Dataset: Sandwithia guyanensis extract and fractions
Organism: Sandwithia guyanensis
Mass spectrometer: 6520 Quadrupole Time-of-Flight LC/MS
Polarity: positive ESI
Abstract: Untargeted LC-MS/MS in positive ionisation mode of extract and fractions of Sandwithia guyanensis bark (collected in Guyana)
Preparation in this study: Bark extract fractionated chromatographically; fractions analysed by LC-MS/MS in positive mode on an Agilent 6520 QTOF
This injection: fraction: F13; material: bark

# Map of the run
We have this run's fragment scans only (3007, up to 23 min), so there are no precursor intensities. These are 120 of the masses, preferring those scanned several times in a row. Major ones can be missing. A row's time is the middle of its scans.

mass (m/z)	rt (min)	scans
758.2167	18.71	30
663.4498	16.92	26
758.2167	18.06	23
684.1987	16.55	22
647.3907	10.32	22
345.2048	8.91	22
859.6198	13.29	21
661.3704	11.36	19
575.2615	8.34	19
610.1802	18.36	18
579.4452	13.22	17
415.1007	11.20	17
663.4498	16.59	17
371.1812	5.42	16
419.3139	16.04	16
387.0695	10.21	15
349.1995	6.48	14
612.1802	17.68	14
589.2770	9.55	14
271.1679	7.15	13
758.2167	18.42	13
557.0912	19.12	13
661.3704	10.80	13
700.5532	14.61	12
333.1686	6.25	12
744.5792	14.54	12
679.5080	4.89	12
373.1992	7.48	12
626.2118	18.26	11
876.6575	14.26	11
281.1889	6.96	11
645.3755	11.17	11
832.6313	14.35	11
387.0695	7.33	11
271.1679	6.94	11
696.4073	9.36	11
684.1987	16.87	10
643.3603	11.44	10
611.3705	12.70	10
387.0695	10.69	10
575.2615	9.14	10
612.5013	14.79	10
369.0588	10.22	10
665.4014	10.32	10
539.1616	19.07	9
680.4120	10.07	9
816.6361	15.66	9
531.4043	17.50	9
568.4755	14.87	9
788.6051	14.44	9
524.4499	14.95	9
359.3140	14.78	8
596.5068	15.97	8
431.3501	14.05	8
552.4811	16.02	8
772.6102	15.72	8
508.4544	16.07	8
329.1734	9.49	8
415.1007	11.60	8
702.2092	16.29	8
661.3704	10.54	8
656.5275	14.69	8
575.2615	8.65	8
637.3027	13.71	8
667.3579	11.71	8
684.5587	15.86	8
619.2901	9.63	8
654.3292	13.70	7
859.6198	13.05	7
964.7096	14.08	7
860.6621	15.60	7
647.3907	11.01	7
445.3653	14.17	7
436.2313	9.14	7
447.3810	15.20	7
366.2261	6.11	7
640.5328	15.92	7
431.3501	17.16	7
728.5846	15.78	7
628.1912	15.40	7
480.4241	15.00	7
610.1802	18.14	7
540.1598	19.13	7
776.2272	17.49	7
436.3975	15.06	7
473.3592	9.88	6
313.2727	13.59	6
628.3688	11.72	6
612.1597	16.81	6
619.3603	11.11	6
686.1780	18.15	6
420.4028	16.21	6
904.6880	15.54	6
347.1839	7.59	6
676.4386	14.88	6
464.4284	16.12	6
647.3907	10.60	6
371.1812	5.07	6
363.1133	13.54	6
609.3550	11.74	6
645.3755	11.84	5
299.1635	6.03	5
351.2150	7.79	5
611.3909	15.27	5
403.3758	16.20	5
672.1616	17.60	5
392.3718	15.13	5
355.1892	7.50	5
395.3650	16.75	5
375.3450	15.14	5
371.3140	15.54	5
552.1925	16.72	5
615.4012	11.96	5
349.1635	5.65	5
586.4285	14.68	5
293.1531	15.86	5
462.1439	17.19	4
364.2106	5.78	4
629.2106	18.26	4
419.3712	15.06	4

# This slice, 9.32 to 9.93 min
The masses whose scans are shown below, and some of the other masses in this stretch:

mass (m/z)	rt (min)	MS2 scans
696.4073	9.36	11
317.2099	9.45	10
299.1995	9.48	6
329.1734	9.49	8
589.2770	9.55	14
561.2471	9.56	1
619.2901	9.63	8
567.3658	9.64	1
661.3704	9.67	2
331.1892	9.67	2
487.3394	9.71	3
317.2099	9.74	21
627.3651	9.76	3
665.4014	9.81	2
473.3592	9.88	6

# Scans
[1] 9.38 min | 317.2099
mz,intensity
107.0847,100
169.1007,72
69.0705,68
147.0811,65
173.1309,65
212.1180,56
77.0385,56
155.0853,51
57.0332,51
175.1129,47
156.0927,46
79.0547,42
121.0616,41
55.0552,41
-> The ion is C20H29O3+. Confidence 0.98.
Possible structures for C20H28O3 [M+H]+ (probability):
  Petasin, C=C(C)C1CC2(C)C(=CC1=O)CCC(OC(=O)C(C)=CC)C2C 0.31
  CC12CCC(=O)C=C1CCC1C2C(=O)CC2(C)C1CCC2(C)O 0.06
  CC12CCC(=O)C=C1CCC1C2C(O)CC2(C)C(O)CC=CC12 0.03
  other 0.60
Peaks:
  55.0552 C4H7+
  57.0332 C3H5O+
  69.0705 C5H9+
  77.0385 C6H5+
  79.0547 C6H7+
  107.0847 C8H11+
  147.0811 C10H11O+
  155.0853 C12H11+
  156.0927 C12H12+•
  169.1007 C13H13+

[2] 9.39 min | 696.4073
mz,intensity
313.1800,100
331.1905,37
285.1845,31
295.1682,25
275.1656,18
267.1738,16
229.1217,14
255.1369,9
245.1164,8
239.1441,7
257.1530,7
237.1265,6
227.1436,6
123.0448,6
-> Ion formula probably C40H58NO9+. This scan alone may not settle the call. Confidence 0.76.
Peaks:
  123.0448 C7H7O2+
  227.1436 C16H19O+
  229.1217 C15H17O2+
  237.1265 C17H17O+
  239.1441 C17H19O+
  245.1164 C15H17O3+
  255.1369 C17H19O2+
  257.1530 C17H21O2+
  267.1738 C19H23O+
  275.1656 C17H23O3+
  285.1845 C19H25O2+
  295.1682 C20H23O2+
  313.1800 C20H25O3+
  331.1905 C20H27O4+

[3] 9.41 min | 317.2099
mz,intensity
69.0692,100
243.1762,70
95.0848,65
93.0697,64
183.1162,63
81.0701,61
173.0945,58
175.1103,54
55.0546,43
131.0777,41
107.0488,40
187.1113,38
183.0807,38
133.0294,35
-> The ion is C20H29O3+. Confidence 0.99.
Possible structures for C20H28O3 [M+H]+ (probability):
  hydroxyretinoate, CC(C=CC1=C(C)C(O)CCC1(C)C)=CC=CC(C)=CC(=O)O 0.06
  5,6-epoxyretinoate, CC(C=CC12OC1(C)CCCC2(C)C)=CC=CC(C)=CC(=O)O 0.04
  other 0.90
Peaks:
  55.0546 C4H7+
  69.0692 C5H9+
  81.0701 C6H9+
  93.0697 C7H9+
  95.0848 C7H11+
  107.0488 C7H7O+
  133.0294 C8H5O2+
  183.1162 C14H15+
  187.1113 C13H15O+

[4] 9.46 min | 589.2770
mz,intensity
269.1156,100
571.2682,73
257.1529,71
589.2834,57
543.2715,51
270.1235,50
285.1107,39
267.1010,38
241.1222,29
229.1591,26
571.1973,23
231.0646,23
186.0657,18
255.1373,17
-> Losses from the precursor: H2O to 571.2682. Tentative formulas, best first: C28H46O11P+, score 0.31.

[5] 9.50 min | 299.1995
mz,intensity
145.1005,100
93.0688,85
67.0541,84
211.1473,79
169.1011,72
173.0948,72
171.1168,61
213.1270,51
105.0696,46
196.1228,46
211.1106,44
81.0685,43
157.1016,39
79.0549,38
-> The ion is C20H27O2+. Confidence 0.97.
Peaks:
  67.0541 C5H7+
  79.0549 C6H7+
  105.0696 C8H9+
  145.1005 C11H13+
  157.1016 C12H13+
  169.1011 C13H13+
  171.1168 C13H15+
  211.1473 C16H19+ loss of C4H8O2
  213.1270 C15H17O+ loss of C5H10O

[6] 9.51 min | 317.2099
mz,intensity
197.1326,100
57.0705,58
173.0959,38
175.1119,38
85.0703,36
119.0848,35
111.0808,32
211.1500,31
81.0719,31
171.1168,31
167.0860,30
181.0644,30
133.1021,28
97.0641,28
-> The ion is C20H29O3+. Confidence 0.99.
Peaks:
  57.0705 C4H9+
  97.0641 C6H9O+
  111.0808 C7H11O+
  119.0848 C9H11+
  133.1021 C10H13+
  167.0860 C13H11+
  171.1168 C13H15+
  173.0959 C12H13O+
  175.1119 C12H15O+
  197.1326 C15H17+

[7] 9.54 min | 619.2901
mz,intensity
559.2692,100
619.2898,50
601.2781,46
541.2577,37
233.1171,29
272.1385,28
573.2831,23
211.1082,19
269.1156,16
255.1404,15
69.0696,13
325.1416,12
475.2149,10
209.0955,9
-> Level 4: C27H36F2N10O5 | [M+H]+.
Peaks:
  69.0696 C5H9+
  559.2692 C25H33F2N10O3+ loss of C2H4O2
  573.2831 C26H36FN9O5+•
  601.2781 C27H35F2N10O4+ loss of H2O
  619.2898 precursor

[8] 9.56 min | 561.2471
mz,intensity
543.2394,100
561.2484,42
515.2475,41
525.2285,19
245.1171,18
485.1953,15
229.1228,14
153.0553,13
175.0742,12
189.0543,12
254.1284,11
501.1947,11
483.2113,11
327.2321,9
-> Losses from the precursor: H2O to 543.2394, 2 H2O to 525.2285. Small ions: 153.0553 C8H9O3+.

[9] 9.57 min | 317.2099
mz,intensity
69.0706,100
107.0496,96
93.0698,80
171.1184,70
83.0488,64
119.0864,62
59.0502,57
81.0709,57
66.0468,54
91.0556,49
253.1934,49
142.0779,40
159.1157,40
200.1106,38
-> The ion is C20H29O3+. Confidence 1.00.
Peaks:
  69.0706 C5H9+
  81.0709 C6H9+
  83.0488 C5H7O+
  93.0698 C7H9+
  107.0496 C7H7O+
  119.0864 C9H11+
  142.0779 C11H10+•

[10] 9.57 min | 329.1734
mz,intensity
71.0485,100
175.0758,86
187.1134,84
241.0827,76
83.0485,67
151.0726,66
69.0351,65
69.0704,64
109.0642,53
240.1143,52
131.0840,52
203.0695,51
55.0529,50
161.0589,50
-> The ion is C20H25O4+.

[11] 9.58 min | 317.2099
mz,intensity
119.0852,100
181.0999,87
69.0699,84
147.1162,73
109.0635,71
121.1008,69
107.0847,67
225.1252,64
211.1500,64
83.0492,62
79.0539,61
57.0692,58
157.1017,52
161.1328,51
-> The ion is C20H29O3+. Confidence 0.99.
Peaks:
  57.0692 C4H9+
  69.0699 C5H9+
  79.0539 C6H7+
  83.0492 C5H7O+
  107.0847 C8H11+
  119.0852 C9H11+
  121.1008 C9H13+
  147.1162 C11H15+
  157.1017 C12H13+
  161.1328 C12H17+

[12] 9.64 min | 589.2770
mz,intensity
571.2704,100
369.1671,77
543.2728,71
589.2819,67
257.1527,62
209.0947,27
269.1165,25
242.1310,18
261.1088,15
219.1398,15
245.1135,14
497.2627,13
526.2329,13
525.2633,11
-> Ion formula probably C35H41O8+. This scan alone may not settle the call. Confidence 0.78.
Peaks:
  242.1310 C16H18O2+•
  257.1527 C17H21O2+
  269.1165 C17H17O3+
  525.2633 C34H37O5+ loss of CH2O2 + H2O
  526.2329 C33H34O6+•
  543.2728 C34H39O6+ loss of CH2O2
  571.2704 C35H39O7+ loss of H2O
  589.2819 precursor

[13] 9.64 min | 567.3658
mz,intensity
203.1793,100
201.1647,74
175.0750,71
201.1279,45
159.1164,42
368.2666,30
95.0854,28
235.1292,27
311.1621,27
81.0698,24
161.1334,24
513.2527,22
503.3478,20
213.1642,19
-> Ion formula probably C35H51O6+. Confidence 0.72.
Peaks:
  81.0698 C6H9+
  95.0854 C7H11+
  159.1164 C12H15+
  161.1334 C12H17+
  175.0750 C11H11O2+
  201.1279 C14H17O+
  201.1647 C15H21+
  203.1793 C15H23+
  213.1642 C16H21+

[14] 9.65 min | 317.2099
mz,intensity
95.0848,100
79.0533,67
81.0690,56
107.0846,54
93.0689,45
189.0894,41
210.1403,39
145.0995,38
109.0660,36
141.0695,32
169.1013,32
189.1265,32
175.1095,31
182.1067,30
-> The ion is C20H29O3+.

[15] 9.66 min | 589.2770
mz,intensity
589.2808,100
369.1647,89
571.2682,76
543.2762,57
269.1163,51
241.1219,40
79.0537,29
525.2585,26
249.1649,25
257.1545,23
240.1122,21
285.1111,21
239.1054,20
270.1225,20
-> Ion formula probably C35H41O8+. This scan alone may not settle the call. Confidence 0.78.
Peaks:
  79.0537 C6H7+
  241.1219 C16H17O2+
  249.1649 C19H21+
  257.1545 C17H21O2+
  269.1163 C17H17O3+
  285.1111 C17H17O4+
  543.2762 C34H39O6+ loss of CH2O2
  571.2682 C35H39O7+ loss of H2O
  589.2808 precursor

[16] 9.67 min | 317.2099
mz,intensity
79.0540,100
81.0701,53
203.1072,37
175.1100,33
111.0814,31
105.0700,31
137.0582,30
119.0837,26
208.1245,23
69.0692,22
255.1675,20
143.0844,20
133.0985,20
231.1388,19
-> The ion is C20H29O3+. Confidence 1.00.
Peaks:
  69.0692 C5H9+
  79.0540 C6H7+
  81.0701 C6H9+
  105.0700 C8H9+
  111.0814 C7H11O+
  203.1072 C13H15O2+
  231.1388 C15H19O2+ loss of C5H10O

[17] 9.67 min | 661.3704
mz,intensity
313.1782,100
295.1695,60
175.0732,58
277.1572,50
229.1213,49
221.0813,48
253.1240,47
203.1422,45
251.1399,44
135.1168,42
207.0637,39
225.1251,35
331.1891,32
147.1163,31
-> Small ions: 147.1163 C11H15+, 135.1168 C10H15+.

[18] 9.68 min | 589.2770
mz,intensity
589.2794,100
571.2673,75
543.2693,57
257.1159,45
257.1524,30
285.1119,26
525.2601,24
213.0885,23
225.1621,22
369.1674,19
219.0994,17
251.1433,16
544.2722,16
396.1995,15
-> Ion formula probably C35H41O8+. This scan alone may not settle the call.

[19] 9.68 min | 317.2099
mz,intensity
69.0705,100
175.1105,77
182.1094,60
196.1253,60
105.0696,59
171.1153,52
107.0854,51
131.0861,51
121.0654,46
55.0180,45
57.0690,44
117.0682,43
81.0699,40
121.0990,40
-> The ion is C20H29O3+. Confidence 1.00.
Peaks:
  55.0180 C3H3O+
  57.0690 C4H9+
  69.0705 C5H9+
  81.0699 C6H9+
  105.0696 C8H9+
  107.0854 C8H11+
  121.0654 C8H9O+
  131.0861 C10H11+
  182.1094 C14H14+•
  196.1253 C15H16+•

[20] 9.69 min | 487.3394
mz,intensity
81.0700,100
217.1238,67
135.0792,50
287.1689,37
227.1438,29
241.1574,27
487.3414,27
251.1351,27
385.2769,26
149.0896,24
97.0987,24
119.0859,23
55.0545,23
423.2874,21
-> Ion formula probably C30H47O5+.

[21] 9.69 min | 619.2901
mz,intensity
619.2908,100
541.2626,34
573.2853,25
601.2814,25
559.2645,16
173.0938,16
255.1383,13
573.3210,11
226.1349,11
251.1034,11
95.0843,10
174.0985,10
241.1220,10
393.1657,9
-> Losses from the precursor: H2O to 601.2814.

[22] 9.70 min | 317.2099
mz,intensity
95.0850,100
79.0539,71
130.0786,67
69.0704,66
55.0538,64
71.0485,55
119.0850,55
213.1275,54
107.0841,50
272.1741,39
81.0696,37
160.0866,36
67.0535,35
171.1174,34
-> The ion is C20H29O3+. Confidence 0.98.
Possible structures (probability):
  5,6-epoxyretinoate, CC(C=CC12OC1(C)CCCC2(C)C)=CC=CC(C)=CC(=O)O as [M+H]+ 0.09
  PGI2, CCCCCC(O)C=CC1C(O)CC2OC(=CCCCC(=O)O)CC21 as [M+H-2H2O]+ 0.05
  other 0.86
Peaks:
  55.0538 C4H7+
  67.0535 C5H7+
  69.0704 C5H9+
  71.0485 C4H7O+
  79.0539 C6H7+
  81.0696 C6H9+
  95.0850 C7H11+
  119.0850 C9H11+
  130.0786 C10H10+•
  171.1174 C13H15+
  213.1275 C15H17O+

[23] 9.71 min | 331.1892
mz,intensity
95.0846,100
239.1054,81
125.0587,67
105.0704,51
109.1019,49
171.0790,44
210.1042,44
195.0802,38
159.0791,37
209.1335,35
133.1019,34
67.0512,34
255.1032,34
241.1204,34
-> Likely formula C20H26O4 ([M+H]+, ion C20H27O4+).

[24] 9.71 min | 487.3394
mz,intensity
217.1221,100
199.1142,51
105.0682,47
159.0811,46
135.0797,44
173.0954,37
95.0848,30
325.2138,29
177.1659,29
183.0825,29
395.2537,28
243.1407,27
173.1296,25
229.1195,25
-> The ion is C30H47O5+.

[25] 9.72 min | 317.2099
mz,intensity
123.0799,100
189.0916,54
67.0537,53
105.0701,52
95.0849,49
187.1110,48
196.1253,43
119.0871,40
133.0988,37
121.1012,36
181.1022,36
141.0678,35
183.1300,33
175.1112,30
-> Likely formula C20H28O3 ([M+H]+, ion C20H29O3+). Confidence 0.84.
Possible structures for C20H28O3 [M+H]+ (probability):
  5,6-epoxyretinoate, CC(C=CC12OC1(C)CCCC2(C)C)=CC=CC(C)=CC(=O)O 0.16
  Hardwickic acid, CC1CCC2(C)C(C(=O)O)=CCCC2C1(C)CCc1ccoc1 0.05
  Spongia-13(16),14-dien-19-oic acid, CC1(C(=O)O)CCCC2(C)C1CCC1(C)c3cocc3CCC12 0.03
  other 0.76
Peaks:
  67.0537 C5H7+
  95.0849 C7H11+
  105.0701 C8H9+
  121.1012 C9H13+
  123.0799 C8H11O+
  175.1112 C12H15O+
  187.1110 C13H15O+
  189.0916 C12H13O2+
  196.1253 C15H16+•

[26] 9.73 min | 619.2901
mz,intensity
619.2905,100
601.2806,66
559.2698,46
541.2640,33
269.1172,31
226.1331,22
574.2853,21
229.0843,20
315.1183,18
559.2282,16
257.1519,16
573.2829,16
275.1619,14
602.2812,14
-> Formula C34H39FN4O6 ([M+H]+), rings plus double bonds: 17. No structure assigned.
Peaks:
  226.1331 C14H16N3+
  229.0843 C12H11N3O2+•
  257.1519 C9H22FN2O5+
  269.1172 C17H17O3+
  275.1619 C15H21N3O2+•
  559.2698 C32H36FN4O4+ loss of C2H4O2
  573.2829 C33H39N3O6+•
  601.2806 C34H38FN4O5+ loss of H2O
  619.2905 precursor

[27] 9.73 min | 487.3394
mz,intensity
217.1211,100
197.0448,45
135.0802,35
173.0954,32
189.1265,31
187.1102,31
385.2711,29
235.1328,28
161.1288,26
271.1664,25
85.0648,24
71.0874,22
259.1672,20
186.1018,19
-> The ion is C30H47O5+. This scan alone may not settle the call.

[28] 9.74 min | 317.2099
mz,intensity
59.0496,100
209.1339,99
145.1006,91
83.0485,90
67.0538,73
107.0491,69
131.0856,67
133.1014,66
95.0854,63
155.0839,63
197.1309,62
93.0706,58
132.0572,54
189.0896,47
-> The ion is C20H29O3+. Confidence 0.98.
Peaks:
  59.0496 C3H7O+
  67.0538 C5H7+
  83.0485 C5H7O+
  93.0706 C7H9+
  95.0854 C7H11+
  107.0491 C7H7O+
  131.0856 C10H11+
  132.0572 C9H8O+•
  133.1014 C10H13+
  145.1006 C11H13+

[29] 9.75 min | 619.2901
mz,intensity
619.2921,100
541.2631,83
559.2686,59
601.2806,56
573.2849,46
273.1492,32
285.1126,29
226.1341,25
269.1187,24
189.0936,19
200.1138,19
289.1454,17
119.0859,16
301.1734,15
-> Losses from the precursor: H2O to 601.2806. Small ions: 119.0859 C9H11+.

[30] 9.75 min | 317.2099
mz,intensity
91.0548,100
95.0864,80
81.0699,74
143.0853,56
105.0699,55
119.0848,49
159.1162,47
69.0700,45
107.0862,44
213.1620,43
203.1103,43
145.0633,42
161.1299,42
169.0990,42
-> The ion is C20H29O3+. Confidence 1.00.
Peaks:
  69.0700 C5H9+
  81.0699 C6H9+
  91.0548 C7H7+
  95.0864 C7H11+
  105.0699 C8H9+
  107.0862 C8H11+
  119.0848 C9H11+
  143.0853 C11H11+
  159.1162 C12H15+

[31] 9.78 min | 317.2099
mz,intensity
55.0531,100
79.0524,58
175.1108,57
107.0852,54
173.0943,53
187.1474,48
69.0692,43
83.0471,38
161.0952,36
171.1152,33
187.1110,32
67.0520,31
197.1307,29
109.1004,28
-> Likely formula C20H28O3 ([M+H]+, ion C20H29O3+).

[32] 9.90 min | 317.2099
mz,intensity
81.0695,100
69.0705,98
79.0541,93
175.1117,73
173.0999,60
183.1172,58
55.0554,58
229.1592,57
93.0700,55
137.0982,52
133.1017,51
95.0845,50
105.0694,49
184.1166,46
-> The ion is C20H29O3+. Confidence 1.00.
Peaks:
  69.0705 C5H9+
  79.0541 C6H7+
  81.0695 C6H9+
  93.0700 C7H9+
  105.0694 C8H9+
  133.1017 C10H13+
  175.1117 C12H15O+
  183.1172 C14H15+
  229.1592 C16H21O+ loss of C4H8O2

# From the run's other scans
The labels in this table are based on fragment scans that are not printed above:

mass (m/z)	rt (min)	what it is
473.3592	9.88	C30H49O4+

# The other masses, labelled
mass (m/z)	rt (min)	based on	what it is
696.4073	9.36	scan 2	tentatively C40H58NO9+
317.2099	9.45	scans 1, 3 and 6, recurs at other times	C20H29O3+ (perhaps background, or a peak's tail)
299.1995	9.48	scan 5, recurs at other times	C20H27O2+ (perhaps background, or a peak's tail)
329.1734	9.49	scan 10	probably C20H25O4+
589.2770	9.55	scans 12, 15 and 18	tentatively C35H41O8+
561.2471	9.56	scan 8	no label
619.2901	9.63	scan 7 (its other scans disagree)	probably C27H36F2N10O5 [M+H]+
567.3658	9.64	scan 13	tentatively C35H51O6+
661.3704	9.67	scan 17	no label
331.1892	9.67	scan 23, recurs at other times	probably C20H26O4 [M+H]+ (perhaps background, or a peak's tail)
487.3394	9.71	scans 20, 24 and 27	tentatively C30H47O5+
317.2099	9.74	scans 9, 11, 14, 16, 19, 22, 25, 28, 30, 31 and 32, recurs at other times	probably C20H28O3 [M+H]+ (perhaps background, or a peak's tail)
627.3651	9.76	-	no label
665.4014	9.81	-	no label